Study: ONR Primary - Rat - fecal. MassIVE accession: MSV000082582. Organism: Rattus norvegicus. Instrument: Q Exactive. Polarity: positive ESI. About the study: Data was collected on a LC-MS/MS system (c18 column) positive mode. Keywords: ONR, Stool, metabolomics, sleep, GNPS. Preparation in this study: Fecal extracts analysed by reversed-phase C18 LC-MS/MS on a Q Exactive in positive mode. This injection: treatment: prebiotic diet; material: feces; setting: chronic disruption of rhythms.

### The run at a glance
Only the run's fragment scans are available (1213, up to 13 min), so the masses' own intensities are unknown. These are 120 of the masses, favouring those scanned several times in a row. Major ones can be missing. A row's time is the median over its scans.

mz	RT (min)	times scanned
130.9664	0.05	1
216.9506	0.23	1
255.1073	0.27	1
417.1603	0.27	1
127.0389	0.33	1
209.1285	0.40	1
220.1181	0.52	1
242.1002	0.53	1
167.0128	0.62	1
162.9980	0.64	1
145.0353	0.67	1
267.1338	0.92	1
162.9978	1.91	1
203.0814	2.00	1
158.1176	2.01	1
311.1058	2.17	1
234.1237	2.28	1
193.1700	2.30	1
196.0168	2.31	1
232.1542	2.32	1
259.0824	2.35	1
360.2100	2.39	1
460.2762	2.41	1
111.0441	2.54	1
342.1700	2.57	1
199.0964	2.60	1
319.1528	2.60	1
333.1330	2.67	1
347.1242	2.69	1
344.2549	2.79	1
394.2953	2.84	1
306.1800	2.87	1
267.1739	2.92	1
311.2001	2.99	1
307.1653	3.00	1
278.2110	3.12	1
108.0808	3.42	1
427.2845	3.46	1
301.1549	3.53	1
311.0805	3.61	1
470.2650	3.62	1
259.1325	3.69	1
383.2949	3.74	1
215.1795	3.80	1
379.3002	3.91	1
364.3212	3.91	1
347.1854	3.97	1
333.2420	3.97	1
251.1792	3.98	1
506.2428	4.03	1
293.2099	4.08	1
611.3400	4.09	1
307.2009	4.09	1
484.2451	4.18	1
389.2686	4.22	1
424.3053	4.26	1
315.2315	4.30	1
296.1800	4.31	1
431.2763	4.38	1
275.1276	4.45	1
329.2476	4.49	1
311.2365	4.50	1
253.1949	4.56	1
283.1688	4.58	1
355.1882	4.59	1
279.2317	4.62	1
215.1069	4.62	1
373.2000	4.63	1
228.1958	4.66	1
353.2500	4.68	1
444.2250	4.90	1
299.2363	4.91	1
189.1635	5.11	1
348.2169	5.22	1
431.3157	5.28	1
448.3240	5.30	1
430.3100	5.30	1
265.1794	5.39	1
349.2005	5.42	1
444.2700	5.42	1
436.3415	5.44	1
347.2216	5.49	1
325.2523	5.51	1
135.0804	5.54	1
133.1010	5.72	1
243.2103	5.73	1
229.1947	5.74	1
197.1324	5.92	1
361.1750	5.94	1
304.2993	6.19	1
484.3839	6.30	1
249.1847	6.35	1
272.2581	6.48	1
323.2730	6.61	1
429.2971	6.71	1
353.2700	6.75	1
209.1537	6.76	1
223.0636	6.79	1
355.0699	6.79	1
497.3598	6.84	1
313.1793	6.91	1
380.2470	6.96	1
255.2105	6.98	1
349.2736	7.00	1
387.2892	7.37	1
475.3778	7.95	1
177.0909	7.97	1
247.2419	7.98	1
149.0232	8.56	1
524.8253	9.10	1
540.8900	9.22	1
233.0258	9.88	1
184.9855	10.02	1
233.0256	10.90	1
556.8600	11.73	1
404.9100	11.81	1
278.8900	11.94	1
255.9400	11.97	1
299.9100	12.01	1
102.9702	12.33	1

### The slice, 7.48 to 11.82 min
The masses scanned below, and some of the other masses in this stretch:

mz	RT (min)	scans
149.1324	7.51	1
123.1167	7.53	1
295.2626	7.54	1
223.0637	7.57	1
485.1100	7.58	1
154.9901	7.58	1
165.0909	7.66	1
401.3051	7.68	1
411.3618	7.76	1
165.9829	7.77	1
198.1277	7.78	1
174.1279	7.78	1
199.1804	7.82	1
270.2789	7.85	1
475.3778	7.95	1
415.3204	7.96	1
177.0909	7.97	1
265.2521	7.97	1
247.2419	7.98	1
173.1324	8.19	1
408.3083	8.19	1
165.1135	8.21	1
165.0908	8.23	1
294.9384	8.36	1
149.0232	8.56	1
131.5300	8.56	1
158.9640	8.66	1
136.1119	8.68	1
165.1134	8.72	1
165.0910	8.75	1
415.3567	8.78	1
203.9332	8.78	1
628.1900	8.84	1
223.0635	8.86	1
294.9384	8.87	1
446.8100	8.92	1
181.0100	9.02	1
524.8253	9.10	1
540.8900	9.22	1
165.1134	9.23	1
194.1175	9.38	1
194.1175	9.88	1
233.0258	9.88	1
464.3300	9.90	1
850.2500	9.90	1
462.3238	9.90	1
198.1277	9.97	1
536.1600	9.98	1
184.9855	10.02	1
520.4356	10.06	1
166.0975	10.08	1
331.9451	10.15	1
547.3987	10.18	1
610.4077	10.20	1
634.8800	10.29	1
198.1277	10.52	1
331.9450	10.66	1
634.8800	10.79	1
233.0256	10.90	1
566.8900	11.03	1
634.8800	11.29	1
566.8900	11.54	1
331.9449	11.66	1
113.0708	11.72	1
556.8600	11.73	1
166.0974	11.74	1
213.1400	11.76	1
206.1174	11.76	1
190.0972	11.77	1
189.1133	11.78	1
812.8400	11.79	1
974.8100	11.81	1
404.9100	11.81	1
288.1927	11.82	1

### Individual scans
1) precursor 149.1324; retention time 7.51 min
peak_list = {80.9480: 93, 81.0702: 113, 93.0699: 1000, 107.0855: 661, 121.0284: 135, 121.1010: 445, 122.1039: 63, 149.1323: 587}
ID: The ion is C11H17+. Estimated probability 1.00.
Fragment ions:
81.0702 C6H9+ (loss of C5H8)
93.0699 C7H9+ (loss of C4H8)
107.0855 C8H11+ (loss of C3H6)
121.1010 C9H13+ (loss of C2H4)
149.1323 C11H17+ precursor

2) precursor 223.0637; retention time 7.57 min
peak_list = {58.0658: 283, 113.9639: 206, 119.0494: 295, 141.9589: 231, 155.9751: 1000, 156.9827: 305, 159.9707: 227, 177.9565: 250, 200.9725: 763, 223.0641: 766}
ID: Likely inorganic or metal-containing ion. Estimated probability 0.80.

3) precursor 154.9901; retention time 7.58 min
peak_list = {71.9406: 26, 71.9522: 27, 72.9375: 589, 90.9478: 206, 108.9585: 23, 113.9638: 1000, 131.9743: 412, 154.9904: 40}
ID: Likely inorganic or metal-containing ion. Estimated probability 0.80.

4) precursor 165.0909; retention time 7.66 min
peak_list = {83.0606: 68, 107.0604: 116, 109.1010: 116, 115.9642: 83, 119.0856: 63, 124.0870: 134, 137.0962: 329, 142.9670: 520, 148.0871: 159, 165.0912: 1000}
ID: C10H13O2+; most likely C10H12O2 as [M+H]+. No structure assigned.

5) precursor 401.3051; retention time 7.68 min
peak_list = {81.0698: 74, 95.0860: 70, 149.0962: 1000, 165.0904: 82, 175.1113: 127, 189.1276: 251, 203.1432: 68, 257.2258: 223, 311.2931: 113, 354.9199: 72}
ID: C26H41O3+; most likely C26H40O3 as [M+H]+. No structure assigned. Estimated probability 0.71.
Fragment ions:
81.0698 C6H9+
95.0860 C7H11+
149.0962 C10H13O+
165.0904 C10H13O2+
175.1113 C12H15O+
189.1276 C13H17O+
203.1432 C14H19O+
257.2258 C19H29+

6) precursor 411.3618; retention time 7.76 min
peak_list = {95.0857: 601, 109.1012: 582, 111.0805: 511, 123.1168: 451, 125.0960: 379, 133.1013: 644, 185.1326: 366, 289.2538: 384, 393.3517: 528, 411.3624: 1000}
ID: The ion is C29H47O+. Estimated probability 0.99.
Fragment ions:
95.0857 C7H11+
109.1012 C8H13+
111.0805 C7H11O+
123.1168 C9H15+
125.0960 C8H13O+
133.1013 C10H13+
185.1326 C14H17+
289.2538 C20H33O+
393.3517 C29H45+ (loss of H2O)
411.3624 C29H47O+ precursor

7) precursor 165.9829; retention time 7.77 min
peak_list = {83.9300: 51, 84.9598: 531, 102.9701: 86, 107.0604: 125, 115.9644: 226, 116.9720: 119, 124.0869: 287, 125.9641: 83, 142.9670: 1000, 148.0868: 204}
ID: Likely inorganic or metal-containing ion. Estimated probability 0.80.

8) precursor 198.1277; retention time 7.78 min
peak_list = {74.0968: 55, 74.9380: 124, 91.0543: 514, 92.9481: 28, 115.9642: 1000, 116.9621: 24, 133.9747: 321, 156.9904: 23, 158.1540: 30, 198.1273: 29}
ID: The ion is C14H16N+. Some main peaks are unassigned, so the spectrum may be mixed.

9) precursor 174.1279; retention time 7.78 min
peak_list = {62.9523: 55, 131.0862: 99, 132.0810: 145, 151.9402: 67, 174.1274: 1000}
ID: C12H16N+; most likely C12H15N as [M+H]+. No structure assigned. Estimated probability 0.88.
Fragment ions:
131.0862 C10H11+ (loss of C2H5N)
132.0810 C9H10N+ (loss of C3H6)
174.1274 C12H16N+ precursor
Possible structures for C12H15N [M+H]+ (probability):
MPTP, CN1CC=C(c2ccccc2)CC1, p=0.33
7-methyl-2-prop-2-enyl-2,3-dihydro-1H-indole, C=CCC1Cc2cccc(C)c2N1, p=0.03
not listed, p=0.64

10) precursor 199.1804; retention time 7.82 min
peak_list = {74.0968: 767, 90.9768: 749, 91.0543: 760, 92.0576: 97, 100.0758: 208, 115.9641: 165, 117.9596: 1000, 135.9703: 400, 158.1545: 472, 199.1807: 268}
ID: Ion formula probably C11H23N2O+.

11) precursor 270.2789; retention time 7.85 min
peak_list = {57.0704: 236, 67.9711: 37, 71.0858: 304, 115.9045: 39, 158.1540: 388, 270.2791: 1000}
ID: C17H36NO+; most likely C17H35NO as [M+H]+. No structure assigned. Estimated probability 0.97.
Fragment ions:
57.0704 C4H9+
71.0858 C5H11+
158.1540 C9H20NO+
270.2791 C17H36NO+ precursor
Possible structures for C17H35NO [M+H]+ (probability):
N,N-bis(2-ethylhexyl)formamide, CCCCC(CC)CN(C=O)CC(CC)CCCC, p=0.28
N,N-dioctylformamide, CCCCCCCCN(C=O)CCCCCCCC, p=0.06
N-octylnonanamide, CCCCCCCCNC(=O)CCCCCCCC, p=0.04
not listed, p=0.62

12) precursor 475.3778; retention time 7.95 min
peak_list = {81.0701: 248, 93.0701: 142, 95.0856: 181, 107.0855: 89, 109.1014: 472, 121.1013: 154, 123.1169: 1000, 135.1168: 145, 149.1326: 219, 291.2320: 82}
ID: The ion is C30H51O4+. Estimated probability 0.98.
Fragment ions:
81.0701 C6H9+
93.0701 C7H9+
95.0856 C7H11+
107.0855 C8H11+
109.1014 C8H13+
121.1013 C9H13+
123.1169 C9H15+
135.1168 C10H15+
149.1326 C11H17+
291.2320 C19H31O2+

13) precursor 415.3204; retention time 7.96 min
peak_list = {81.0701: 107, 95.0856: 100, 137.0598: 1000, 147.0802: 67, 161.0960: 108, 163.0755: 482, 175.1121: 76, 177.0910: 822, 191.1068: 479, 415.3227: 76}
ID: The ion is C27H43O3+. Estimated probability 0.99. Class: Prenol lipids.
Fragment ions:
81.0701 C6H9+
95.0856 C7H11+
137.0598 C8H9O2+
147.0802 C10H11O+
161.0960 C11H13O+
163.0755 C10H11O2+
175.1121 C12H15O+
177.0910 C11H13O2+
191.1068 C12H15O2+
415.3227 C27H43O3+ precursor

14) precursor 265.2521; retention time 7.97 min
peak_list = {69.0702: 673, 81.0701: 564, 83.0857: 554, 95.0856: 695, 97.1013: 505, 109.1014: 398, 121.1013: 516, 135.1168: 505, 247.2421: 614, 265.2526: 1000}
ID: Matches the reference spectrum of FA 18:1: C18H34O2, ion [M+H-H2O]+. Double-bond position and branching are not determined.
Fragment ions:
69.0702 C5H9+
81.0701 C6H9+
83.0857 C6H11+
95.0856 C7H11+
97.1013 C7H13+
109.1014 C8H13+
121.1013 C9H13+
135.1168 C10H15+
247.2421 C18H31+ (loss of H2O)
265.2526 C18H33O+ precursor

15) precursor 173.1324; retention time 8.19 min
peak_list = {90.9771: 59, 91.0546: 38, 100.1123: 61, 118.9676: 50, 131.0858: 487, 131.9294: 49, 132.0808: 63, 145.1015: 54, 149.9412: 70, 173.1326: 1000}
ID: The ion is C13H17+. Estimated probability 0.99.
Fragment ions:
91.0546 C7H7+ (loss of C6H10)
131.0858 C10H11+ (loss of C3H6)
145.1015 C11H13+ (loss of C2H4)
173.1326 C13H17+ precursor
Possible structures for C13H18O [M+H-H2O]+ (probability):
2-(5,6,7,8-tetrahydronaphthalen-2-yl)propan-2-ol, CC(C)(O)c1ccc2c(c1)CCCC2, p=0.33
4-(4-propan-2-ylphenyl)but-3-en-2-ol, CC(O)C=Cc1ccc(C(C)C)cc1, p=0.09
2-methyl-6-propan-2-yl-2,3-dihydro-1H-inden-1-ol, CC(C)c1ccc2c(c1)C(O)C(C)C2, p=0.05
2-(5,6,7,8-tetrahydronaphthalen-1-yl)propan-2-ol, CC(C)(O)c1cccc2c1CCCC2, p=0.04
not listed, p=0.49

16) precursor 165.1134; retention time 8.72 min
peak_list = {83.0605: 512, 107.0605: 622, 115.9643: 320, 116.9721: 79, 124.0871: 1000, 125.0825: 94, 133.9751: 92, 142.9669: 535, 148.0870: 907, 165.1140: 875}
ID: Ion formula probably C8H13N4+. Estimated probability 0.80.
Fragment ions:
83.0605 C4H7N2+ (loss of C4H6N2)
107.0605 C6H7N2+ (loss of C2H6N2)
124.0871 C6H10N3+ (loss of C2H3N)
125.0825 C5H9N4+ (loss of C3H4)
148.0870 C8H10N3+ (loss of NH3)
165.1140 C8H13N4+ precursor

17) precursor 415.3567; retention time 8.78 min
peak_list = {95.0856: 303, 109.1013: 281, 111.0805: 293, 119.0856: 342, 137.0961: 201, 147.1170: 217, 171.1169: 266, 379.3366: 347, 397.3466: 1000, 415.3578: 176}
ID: C28H47O2+; most likely C28H46O2 as [M+H]+. No structure assigned. Estimated probability 0.88.
Fragment ions:
95.0856 C7H11+
109.1013 C8H13+
111.0805 C7H11O+
119.0856 C9H11+
137.0961 C9H13O+
147.1170 C11H15+
171.1169 C13H15+
379.3366 C28H43+ (loss of 2 H2O)
397.3466 C28H45O+ (loss of H2O)
415.3578 C28H47O2+ precursor

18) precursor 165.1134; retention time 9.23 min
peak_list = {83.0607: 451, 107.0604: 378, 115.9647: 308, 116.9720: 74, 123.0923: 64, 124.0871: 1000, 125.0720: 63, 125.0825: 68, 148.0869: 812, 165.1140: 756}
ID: The ion is C8H13N4+. Estimated probability 1.00.
Fragment ions:
83.0607 C4H7N2+ (loss of C4H6N2)
107.0604 C6H7N2+ (loss of C2H6N2)
123.0923 C7H11N2+ (loss of CH2N2)
124.0871 C6H10N3+ (loss of C2H3N)
125.0825 C5H9N4+ (loss of C3H4)
148.0869 C8H10N3+ (loss of NH3)
165.1140 C8H13N4+ precursor

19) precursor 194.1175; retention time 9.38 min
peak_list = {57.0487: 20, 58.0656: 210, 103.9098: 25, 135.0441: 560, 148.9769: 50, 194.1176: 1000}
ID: C11H16NO2+; most likely C11H15NO2 as [M+H]+. No structure assigned. Estimated probability 0.90.
Fragment ions:
58.0656 C3H8N+
135.0441 C8H7O2+ (loss of C3H9N)
194.1176 C11H16NO2+ precursor
Possible structures for C11H15NO2 [M+H]+ (probability):
1,3-Benzodioxolylbutanamine, CCC(N)Cc1ccc2c(c1)OCO2, p=0.24
3-[[ethyl(methyl)amino]methyl]benzoic acid, CCN(C)Cc1cccc(C(=O)O)c1, p=0.05
not listed, p=0.71

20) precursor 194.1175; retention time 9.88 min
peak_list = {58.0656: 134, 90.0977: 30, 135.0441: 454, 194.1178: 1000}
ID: C11H16NO2+; most likely C11H15NO2 as [M+H]+. No structure assigned. Estimated probability 0.91.
Fragment ions:
58.0656 C3H8N+
135.0441 C8H7O2+ (loss of C3H9N)
194.1178 C11H16NO2+ precursor
Possible structures for C11H15NO2 [M+H]+ (probability):
1,3-Benzodioxolylbutanamine, CCC(N)Cc1ccc2c(c1)OCO2, p=0.13
CNC(C)Cc1cccc(C(=O)O)c1 (in silico), p=0.07
3-[[ethyl(methyl)amino]methyl]benzoic acid, CCN(C)Cc1cccc(C(=O)O)c1, p=0.05
not listed, p=0.75

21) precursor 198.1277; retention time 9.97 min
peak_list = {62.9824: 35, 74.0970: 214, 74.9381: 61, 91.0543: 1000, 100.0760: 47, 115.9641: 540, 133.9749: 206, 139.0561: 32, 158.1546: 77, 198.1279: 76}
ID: The ion is C14H16N+. Estimated probability 0.97. Class: Benzene and substituted derivatives.
Fragment ions:
91.0543 C7H7+
198.1279 C14H16N+ precursor

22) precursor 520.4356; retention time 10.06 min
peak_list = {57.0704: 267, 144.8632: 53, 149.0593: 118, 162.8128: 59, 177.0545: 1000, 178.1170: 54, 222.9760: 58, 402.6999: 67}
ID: C32H58NO4+; most likely C32H54O4 as [M+NH4]+. No structure assigned. Estimated probability 0.97.
Fragment ions:
57.0704 C4H9+
149.0593 C9H9O2+
177.0545 C10H9O3+

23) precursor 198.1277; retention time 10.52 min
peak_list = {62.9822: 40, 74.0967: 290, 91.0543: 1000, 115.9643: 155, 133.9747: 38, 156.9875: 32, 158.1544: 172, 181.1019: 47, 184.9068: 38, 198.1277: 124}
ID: The ion is C14H16N+. Estimated probability 1.00. Class: Benzene and substituted derivatives.
Fragment ions:
91.0543 C7H7+
181.1019 C14H13+ (loss of NH3)
198.1277 C14H16N+ precursor

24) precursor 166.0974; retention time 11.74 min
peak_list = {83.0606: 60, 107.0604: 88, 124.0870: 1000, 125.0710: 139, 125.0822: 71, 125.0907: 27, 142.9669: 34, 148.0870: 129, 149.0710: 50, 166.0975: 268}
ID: C8H12N3O+; most likely C8H11N3O as [M+H]+. No structure assigned. Estimated probability 0.88.
Fragment ions:
83.0606 C4H7N2+ (loss of C4H5NO)
107.0604 C6H7N2+ (loss of C2H5NO)
124.0870 C6H10N3+ (loss of C2H2O)
125.0710 C6H9N2O+ (loss of C2H3N)
148.0870 C8H10N3+ (loss of H2O)
149.0710 C8H9N2O+ (loss of NH3)
166.0975 C8H12N3O+ precursor
Possible structures for C8H11N3O [M+H]+ (probability):
N-(2,5-dimethylpyrimidin-4-yl)acetamide, CC(=O)Nc1nc(C)ncc1C (in silico), p=0.09
CC(=O)Nc1cnc(C)nc1C (in silico), p=0.04
CC(=O)Nc1nc(C)cnc1C (in silico), p=0.04
not listed, p=0.83

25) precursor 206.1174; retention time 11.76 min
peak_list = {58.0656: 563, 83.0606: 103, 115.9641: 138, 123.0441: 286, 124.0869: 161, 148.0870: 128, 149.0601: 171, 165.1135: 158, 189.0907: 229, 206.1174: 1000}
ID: The ion is C12H16NO2+. Estimated probability 0.99.
Fragment ions:
58.0656 C3H8N+
123.0441 C7H7O2+ (loss of C5H9N)
149.0601 C9H9O2+ (loss of C3H7N)
189.0907 C12H13O2+ (loss of NH3)
206.1174 C12H16NO2+ precursor

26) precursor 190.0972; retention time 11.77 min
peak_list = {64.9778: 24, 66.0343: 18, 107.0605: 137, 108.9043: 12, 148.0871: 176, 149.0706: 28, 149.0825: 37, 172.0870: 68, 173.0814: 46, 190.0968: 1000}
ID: The ion is C10H12N3O+. Estimated probability 1.00.
Fragment ions:
66.0343 C4H4N+
107.0605 C6H7N2+ (loss of C4H5NO)
148.0871 C8H10N3+ (loss of C2H2O)
149.0706 C8H9N2O+ (loss of C2H3N)
172.0870 C10H10N3+ (loss of H2O)
190.0968 C10H12N3O+ precursor

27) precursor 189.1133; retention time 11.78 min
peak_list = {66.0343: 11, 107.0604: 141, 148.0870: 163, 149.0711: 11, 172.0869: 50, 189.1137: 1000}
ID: The ion is C10H13N4+. Estimated probability 0.99.
Fragment ions:
66.0343 C4H4N+
107.0604 C6H7N2+ (loss of C4H6N2)
148.0870 C8H10N3+ (loss of C2H3N)
172.0869 C10H10N3+ (loss of NH3)
189.1137 C10H13N4+ precursor

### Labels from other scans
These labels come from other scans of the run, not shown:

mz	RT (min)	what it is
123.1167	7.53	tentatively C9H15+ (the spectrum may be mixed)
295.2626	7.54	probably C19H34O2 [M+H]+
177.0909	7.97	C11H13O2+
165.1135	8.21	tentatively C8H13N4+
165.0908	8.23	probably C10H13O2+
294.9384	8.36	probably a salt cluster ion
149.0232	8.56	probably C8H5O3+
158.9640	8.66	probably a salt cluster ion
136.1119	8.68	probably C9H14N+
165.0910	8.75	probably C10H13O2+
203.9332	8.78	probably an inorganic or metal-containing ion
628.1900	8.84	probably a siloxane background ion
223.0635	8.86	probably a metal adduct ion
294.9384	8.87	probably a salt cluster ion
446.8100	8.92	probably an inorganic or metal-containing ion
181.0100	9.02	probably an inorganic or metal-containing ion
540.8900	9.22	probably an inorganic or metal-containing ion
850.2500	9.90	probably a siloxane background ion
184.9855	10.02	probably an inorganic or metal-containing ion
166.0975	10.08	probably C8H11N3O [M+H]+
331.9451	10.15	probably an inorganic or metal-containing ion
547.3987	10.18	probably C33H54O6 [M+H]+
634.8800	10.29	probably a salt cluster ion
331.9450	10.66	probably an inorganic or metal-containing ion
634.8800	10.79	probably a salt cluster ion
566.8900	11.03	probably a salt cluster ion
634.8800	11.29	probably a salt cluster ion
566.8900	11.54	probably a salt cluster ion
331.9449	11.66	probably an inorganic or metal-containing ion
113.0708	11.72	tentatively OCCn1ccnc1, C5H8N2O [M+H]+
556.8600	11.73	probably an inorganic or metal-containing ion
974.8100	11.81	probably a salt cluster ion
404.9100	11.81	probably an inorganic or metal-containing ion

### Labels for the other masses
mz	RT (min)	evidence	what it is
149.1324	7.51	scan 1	C11H17+
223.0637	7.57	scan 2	probably an inorganic or metal-containing ion
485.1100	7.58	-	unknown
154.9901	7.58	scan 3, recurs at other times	probably an inorganic or metal-containing ion (perhaps background, or a peak's tail)
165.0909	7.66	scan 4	probably C10H12O2 [M+H]+
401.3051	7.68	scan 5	probably C26H40O3 [M+H]+
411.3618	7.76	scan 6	C29H47O+
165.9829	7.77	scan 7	probably an inorganic or metal-containing ion
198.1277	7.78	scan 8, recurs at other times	probably C14H16N+ (the spectrum may be mixed) (perhaps background, or a peak's tail)
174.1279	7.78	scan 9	probably C12H15N [M+H]+
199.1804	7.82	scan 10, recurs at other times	tentatively C11H23N2O+ (perhaps background, or a peak's tail)
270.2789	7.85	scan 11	probably C17H35NO [M+H]+
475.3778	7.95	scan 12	C30H51O4+
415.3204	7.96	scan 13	C27H43O3+
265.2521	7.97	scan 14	putatively FA 18:1, C18H34O2 [M+H-H2O]+
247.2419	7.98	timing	probably [M+H-2H2O]+ of the molecule that gives 265.2521 (putatively FA 18:1)
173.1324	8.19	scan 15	C13H17+
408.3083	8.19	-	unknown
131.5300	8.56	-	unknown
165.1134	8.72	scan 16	tentatively C8H13N4+
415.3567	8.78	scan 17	probably C28H46O2 [M+H]+
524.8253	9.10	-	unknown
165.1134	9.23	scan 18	C8H13N4+
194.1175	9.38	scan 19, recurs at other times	probably C11H15NO2 [M+H]+ (perhaps background, or a peak's tail)
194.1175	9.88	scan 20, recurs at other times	probably C11H15NO2 [M+H]+ (perhaps background, or a peak's tail)
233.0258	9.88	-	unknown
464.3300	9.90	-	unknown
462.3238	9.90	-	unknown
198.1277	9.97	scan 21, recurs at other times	C14H16N+ (perhaps background, or a peak's tail)
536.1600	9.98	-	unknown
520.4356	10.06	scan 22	probably C32H54O4 [M+NH4]+
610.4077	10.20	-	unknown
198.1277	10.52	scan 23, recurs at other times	C14H16N+ (perhaps background, or a peak's tail)
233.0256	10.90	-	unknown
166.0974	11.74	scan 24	probably C8H11N3O [M+H]+
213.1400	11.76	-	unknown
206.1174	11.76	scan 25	C12H16NO2+
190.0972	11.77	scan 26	C10H12N3O+
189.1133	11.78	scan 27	C10H13N4+
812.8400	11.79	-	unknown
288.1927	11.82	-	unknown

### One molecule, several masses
- At 7.97 min, 2 masses probably come from one molecule, putatively FA 18:1 (C18H34O2): 265.2521 [M+H-H2O]+ and 247.2419 [M+H-2H2O]+.